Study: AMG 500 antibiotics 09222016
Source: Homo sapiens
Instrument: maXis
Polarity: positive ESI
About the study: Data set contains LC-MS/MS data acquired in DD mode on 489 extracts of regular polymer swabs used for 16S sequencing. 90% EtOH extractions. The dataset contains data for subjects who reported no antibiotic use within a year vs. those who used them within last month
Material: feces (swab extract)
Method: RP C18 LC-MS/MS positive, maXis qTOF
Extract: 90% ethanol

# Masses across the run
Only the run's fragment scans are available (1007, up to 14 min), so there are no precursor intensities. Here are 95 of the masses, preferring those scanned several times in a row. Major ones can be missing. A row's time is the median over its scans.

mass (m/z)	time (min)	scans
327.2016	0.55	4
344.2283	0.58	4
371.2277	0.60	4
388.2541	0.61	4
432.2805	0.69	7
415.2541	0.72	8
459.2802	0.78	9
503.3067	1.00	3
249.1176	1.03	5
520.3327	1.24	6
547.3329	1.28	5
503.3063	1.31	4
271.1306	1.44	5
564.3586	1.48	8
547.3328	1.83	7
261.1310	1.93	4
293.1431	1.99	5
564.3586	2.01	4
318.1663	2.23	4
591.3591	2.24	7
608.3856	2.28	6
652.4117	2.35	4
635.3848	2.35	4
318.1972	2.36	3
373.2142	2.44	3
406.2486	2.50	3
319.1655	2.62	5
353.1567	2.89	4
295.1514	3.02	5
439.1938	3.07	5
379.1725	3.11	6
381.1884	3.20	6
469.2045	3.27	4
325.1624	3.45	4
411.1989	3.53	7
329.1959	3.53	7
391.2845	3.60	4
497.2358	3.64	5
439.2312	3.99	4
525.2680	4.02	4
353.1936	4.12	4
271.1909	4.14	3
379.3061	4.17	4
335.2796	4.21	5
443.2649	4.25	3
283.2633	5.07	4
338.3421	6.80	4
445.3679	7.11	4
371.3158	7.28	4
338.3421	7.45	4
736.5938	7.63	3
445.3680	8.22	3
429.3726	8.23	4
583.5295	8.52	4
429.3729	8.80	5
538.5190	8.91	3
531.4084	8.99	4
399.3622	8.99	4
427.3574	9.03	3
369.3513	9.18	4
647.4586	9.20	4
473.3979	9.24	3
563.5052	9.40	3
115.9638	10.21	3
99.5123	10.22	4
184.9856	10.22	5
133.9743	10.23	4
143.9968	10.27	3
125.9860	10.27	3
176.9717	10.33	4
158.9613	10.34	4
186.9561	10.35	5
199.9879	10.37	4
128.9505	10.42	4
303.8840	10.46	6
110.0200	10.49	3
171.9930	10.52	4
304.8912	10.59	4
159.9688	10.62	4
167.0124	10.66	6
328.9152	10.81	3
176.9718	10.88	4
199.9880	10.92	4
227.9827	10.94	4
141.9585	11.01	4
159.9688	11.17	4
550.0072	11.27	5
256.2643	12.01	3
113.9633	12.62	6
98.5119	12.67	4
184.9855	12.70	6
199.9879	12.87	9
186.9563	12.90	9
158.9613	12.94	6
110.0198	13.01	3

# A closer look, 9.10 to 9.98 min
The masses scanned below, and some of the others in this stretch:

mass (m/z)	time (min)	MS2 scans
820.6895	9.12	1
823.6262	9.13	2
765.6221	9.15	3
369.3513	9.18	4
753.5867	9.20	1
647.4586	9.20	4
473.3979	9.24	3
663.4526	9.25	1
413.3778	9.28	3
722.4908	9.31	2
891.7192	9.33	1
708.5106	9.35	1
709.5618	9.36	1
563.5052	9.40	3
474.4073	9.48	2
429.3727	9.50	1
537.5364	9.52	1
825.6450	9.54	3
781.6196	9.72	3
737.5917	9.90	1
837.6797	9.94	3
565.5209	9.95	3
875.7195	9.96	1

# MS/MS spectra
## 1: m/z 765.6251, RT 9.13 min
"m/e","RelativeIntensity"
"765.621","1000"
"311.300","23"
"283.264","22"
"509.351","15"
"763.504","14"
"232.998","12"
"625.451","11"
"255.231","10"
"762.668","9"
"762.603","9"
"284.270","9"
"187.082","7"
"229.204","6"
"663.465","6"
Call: Ion formula probably C44H86NaO8+. This ion alone may not settle the call.

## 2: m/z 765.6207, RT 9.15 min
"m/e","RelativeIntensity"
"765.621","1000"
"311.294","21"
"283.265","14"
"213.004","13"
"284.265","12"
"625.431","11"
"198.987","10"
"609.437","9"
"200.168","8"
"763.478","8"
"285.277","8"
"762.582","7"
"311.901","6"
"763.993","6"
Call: Ion formula probably C44H86NaO8+. This ion alone may not settle the call.

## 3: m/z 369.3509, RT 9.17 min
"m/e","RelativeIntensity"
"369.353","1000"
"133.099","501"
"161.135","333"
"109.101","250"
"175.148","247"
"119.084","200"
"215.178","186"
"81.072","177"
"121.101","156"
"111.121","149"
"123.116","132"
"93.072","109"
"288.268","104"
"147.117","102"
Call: Low-mass fragments fit 147.117 C11H15+, 123.116 C9H15+, 121.101 C9H13+, 109.101 C8H13+.

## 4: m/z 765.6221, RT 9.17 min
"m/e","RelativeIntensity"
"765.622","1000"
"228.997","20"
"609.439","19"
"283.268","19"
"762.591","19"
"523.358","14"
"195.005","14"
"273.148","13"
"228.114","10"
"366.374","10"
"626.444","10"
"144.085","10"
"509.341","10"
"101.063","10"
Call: Ion formula probably C44H86NaO8+. This ion alone may not settle the call.

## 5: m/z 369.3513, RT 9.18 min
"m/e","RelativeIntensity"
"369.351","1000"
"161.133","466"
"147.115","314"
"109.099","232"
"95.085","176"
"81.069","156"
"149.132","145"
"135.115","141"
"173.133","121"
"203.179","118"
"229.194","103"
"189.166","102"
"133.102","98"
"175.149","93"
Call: The ion is C27H45+.

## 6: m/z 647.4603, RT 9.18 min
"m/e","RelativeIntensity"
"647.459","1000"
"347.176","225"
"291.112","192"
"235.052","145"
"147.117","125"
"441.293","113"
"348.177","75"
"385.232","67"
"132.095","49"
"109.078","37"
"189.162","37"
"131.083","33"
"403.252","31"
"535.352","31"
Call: Tentatively Irgafos 168, CC(C)(C)c1ccc(OP(Oc2ccc(C(C)(C)C)cc2C(C)(C)C)Oc2ccc(C(C)(C)C)cc2C(C)(C)C)c(C(C)(C)C)c1 (C42H63O3P, [M+H]+). Likely class: Benzene and substituted derivatives.
Peak assignments: 147.117 = C11H15+ | 189.162 = C14H21+ | 291.112 = C16H20O3P+ | 347.176 = C20H28O3P+ | 647.459 = precursor
Chance of each structure for C42H63O3P [M+H]+: Irgafos 168, CC(C)(C)c1ccc(OP(Oc2ccc(C(C)(C)C)cc2C(C)(C)C)Oc2ccc(C(C)(C)C)cc2C(C)(C)C)c(C(C)(C)C)c1 0.65 | tris[2-tert-butyl-4-(2-methylpropyl)phenyl] phosphite, CC(C)Cc1ccc(OP(Oc2ccc(CC(C)C)cc2C(C)(C)C)Oc2ccc(CC(C)C)cc2C(C)(C)C)c(C(C)(C)C)c1 0.03 | other 0.32

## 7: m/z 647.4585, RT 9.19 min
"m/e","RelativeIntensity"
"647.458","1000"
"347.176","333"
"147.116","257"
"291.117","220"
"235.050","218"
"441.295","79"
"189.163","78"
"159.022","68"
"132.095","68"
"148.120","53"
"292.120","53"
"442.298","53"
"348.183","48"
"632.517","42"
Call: Tentatively Irgafos 168, CC(C)(C)c1ccc(OP(Oc2ccc(C(C)(C)C)cc2C(C)(C)C)Oc2ccc(C(C)(C)C)cc2C(C)(C)C)c(C(C)(C)C)c1 (C42H63O3P, [M+H]+). Likely class: Benzene and substituted derivatives.
Peak assignments: 147.116 = C11H15+ | 189.163 = C14H21+ | 235.050 = C12H12O3P+ | 291.117 = C23H15+ | 347.176 = C20H28O3P+ | 348.183 = C20H29O3P+• | 647.458 = precursor
Chance of each structure for C42H63O3P [M+H]+: Irgafos 168, CC(C)(C)c1ccc(OP(Oc2ccc(C(C)(C)C)cc2C(C)(C)C)Oc2ccc(C(C)(C)C)cc2C(C)(C)C)c(C(C)(C)C)c1 0.66 | tris[2-tert-butyl-4-(2-methylpropyl)phenyl] phosphite, CC(C)Cc1ccc(OP(Oc2ccc(CC(C)C)cc2C(C)(C)C)Oc2ccc(CC(C)C)cc2C(C)(C)C)c(C(C)(C)C)c1 0.03 | other 0.31

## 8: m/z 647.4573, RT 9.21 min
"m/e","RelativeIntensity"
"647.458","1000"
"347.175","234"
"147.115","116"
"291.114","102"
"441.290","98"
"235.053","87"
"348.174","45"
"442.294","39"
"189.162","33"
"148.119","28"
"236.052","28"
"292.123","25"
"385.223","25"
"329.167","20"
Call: Tentatively Irgafos 168, CC(C)(C)c1ccc(OP(Oc2ccc(C(C)(C)C)cc2C(C)(C)C)Oc2ccc(C(C)(C)C)cc2C(C)(C)C)c(C(C)(C)C)c1 (C42H63O3P, [M+H]+). Likely class: Benzene and substituted derivatives.
Peak assignments: 147.115 = C11H15+ | 189.162 = C14H21+ | 292.123 = C23H16+• | 347.175 = C20H28O3P+ | 647.458 = precursor
Chance of each structure for C42H63O3P [M+H]+: Irgafos 168, CC(C)(C)c1ccc(OP(Oc2ccc(C(C)(C)C)cc2C(C)(C)C)Oc2ccc(C(C)(C)C)cc2C(C)(C)C)c(C(C)(C)C)c1 0.67 | tris[2-tert-butyl-4-(2-methylpropyl)phenyl] phosphite, CC(C)Cc1ccc(OP(Oc2ccc(CC(C)C)cc2C(C)(C)C)Oc2ccc(CC(C)C)cc2C(C)(C)C)c(C(C)(C)C)c1 0.03 | other 0.30

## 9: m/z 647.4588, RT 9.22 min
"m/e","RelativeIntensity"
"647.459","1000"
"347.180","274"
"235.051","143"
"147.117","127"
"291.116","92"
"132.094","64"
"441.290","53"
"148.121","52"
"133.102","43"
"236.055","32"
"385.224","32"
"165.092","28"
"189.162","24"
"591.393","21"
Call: Tentatively Irgafos 168, CC(C)(C)c1ccc(OP(Oc2ccc(C(C)(C)C)cc2C(C)(C)C)Oc2ccc(C(C)(C)C)cc2C(C)(C)C)c(C(C)(C)C)c1 (C42H63O3P, [M+H]+). Likely class: Benzene and substituted derivatives.
Peak assignments: 132.094 = C10H12+• | 147.117 = C11H15+ | 235.051 = C12H12O3P+ | 291.116 = C23H15+ | 347.180 = C27H23+ | 591.393 = C38H56O3P+ | 647.459 = precursor
Chance of each structure for C42H63O3P [M+H]+: Irgafos 168, CC(C)(C)c1ccc(OP(Oc2ccc(C(C)(C)C)cc2C(C)(C)C)Oc2ccc(C(C)(C)C)cc2C(C)(C)C)c(C(C)(C)C)c1 0.65 | tris[2-tert-butyl-4-(2-methylpropyl)phenyl] phosphite, CC(C)Cc1ccc(OP(Oc2ccc(CC(C)C)cc2C(C)(C)C)Oc2ccc(CC(C)C)cc2C(C)(C)C)c(C(C)(C)C)c1 0.03 | other 0.32

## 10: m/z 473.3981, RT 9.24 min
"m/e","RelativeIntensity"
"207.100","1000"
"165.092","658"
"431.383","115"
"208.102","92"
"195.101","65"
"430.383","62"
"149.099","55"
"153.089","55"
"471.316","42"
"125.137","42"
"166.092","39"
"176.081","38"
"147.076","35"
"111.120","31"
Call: [M+H]+ of C31H52O3: alpha-TOCHOPHERYL ACETATE, CC(=O)Oc1c(C)c(C)c2c(c1C)CCC(C)(CCCC(C)CCCC(C)CCCC(C)C)O2, or an isomer much like it. Likely class: Prenol lipids. A better scan would help confirm this.
Peak assignments: 195.101 = C11H15O3+ | 207.100 = C12H15O3+
Chance of each structure for C31H52O3 [M+H]+: alpha-TOCHOPHERYL ACETATE, CC(=O)Oc1c(C)c(C)c2c(c1C)CCC(C)(CCCC(C)CCCC(C)CCCC(C)C)O2 0.36 | Cc1c(C)c2c(c(C)c1OCC=O)CCC(C)(CCCC(C)CCCC(C)CCCC(C)C)O2 0.11 | CCC1COc2c(C)c(C)c(OC(C)=O)c(C)c2C1CCC(C)CCCC(C)CCCC(C)C 0.08 | CC(=O)Oc1c(C)c(C)c2c(c1C)CC(C)(C)C(CCC(C)CCCC(C)CCCC(C)C)O2 0.06 | other 0.39

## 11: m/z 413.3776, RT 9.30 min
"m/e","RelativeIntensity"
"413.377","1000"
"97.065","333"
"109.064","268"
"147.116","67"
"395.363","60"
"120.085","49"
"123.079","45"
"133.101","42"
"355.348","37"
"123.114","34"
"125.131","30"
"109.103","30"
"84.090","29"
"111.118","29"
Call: C29H49O+; most likely C29H48O as [M+H]+. No structure assigned. Likely class: Steroids and steroid derivatives.
Peak assignments: 97.065 = C6H9O+ | 109.064 = C7H9O+ | 123.079 = C8H11O+ | 125.131 = C9H17+ | 133.101 = C10H13+ | 147.116 = C11H15+ | 413.377 = precursor
Chance of each structure for C29H48O [M+H]+: CCC1CC2=CC(=O)CCC2(C)C2CCC3(C)C(C(C)CCCC(C)C)CCC3C12 0.10 | CC(C)C(C)CCC(C)C1CCC2C3C(C)CC4=CC(=O)CCC4(C)C3CCC12C 0.06 | CC(C)CCCC(C)C1CCC2C3C(CCC12C)C1(C)CCC(=O)C=C1CC3(C)C 0.05 | other 0.79

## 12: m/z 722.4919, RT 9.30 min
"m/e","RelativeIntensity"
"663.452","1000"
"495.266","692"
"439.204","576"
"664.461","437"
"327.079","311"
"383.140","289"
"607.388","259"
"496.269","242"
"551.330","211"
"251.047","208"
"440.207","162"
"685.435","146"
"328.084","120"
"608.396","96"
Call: Ion formula probably C44H69NO5P+.
Peak assignments: 439.204 = C26H32O4P+ | 495.266 = C30H40O4P+ | 607.388 = C38H56O4P+ | 663.452 = C42H64O4P+ | 664.461 = C42H65O4P+•

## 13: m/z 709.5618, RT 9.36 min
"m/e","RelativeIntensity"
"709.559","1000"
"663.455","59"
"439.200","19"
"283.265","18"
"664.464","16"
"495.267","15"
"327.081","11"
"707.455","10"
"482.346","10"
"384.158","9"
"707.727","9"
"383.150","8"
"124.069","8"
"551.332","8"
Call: Ion formula probably C42H77O8+. A better scan would help confirm this.

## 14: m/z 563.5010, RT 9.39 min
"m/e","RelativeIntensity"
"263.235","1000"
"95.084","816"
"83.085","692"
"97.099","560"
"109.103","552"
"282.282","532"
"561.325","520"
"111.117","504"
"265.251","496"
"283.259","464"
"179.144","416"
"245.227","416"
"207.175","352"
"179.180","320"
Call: Ion formula probably C36H67O4+. A better scan would help confirm this.

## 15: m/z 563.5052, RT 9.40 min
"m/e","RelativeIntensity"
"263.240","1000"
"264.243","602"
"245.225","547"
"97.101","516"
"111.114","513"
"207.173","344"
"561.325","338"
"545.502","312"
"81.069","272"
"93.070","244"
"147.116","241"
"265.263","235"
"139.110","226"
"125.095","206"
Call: Ion formula probably C36H67O4+.

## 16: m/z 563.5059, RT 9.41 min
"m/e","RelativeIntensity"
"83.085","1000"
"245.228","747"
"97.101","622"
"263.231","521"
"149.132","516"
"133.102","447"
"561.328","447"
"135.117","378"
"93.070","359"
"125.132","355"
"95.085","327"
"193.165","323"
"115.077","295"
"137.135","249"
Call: Ion formula probably C36H67O4+. A better scan would help confirm this.

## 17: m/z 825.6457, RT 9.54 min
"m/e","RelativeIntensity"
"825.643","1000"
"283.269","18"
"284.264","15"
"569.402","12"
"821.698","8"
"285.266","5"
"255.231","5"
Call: Ion formula probably C46H90NaO10+.

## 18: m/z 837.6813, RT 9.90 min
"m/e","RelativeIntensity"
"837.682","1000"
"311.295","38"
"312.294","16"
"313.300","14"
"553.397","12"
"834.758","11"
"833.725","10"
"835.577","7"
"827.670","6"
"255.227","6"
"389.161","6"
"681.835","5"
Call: Ion formula probably C48H94NaO9+. This ion alone may not settle the call.

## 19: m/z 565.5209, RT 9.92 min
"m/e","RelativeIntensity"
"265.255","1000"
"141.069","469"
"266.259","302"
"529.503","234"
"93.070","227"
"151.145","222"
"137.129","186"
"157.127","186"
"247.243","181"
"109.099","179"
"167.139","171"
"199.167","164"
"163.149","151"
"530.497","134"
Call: Ion formula probably C36H69O4+.

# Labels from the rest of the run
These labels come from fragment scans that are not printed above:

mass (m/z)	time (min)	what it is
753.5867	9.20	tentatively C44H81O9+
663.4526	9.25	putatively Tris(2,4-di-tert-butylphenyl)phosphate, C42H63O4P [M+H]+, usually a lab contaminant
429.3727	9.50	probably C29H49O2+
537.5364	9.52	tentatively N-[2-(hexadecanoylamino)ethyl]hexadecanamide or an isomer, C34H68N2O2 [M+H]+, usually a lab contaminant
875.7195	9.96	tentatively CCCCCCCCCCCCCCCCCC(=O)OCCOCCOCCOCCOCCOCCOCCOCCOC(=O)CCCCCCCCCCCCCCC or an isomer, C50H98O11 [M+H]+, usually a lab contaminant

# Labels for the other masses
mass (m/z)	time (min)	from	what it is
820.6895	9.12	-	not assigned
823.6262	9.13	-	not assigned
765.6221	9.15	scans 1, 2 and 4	tentatively C44H86NaO8+
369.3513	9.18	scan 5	probably C27H45+
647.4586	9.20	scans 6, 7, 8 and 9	tentatively Irgafos 168, C42H63O3P [M+H]+, usually a lab contaminant
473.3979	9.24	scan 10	likely alpha-TOCHOPHERYL ACETATE or an isomer, C31H52O3 [M+H]+
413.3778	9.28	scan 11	probably C29H48O [M+H]+
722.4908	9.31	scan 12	tentatively C44H69NO5P+
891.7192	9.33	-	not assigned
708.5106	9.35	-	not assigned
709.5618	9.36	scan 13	tentatively C42H77O8+
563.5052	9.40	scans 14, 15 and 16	tentatively C36H67O4+
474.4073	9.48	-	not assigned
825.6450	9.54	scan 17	tentatively C46H90NaO10+
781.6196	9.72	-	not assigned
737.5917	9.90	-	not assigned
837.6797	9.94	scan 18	tentatively C48H94NaO9+
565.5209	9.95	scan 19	tentatively C36H69O4+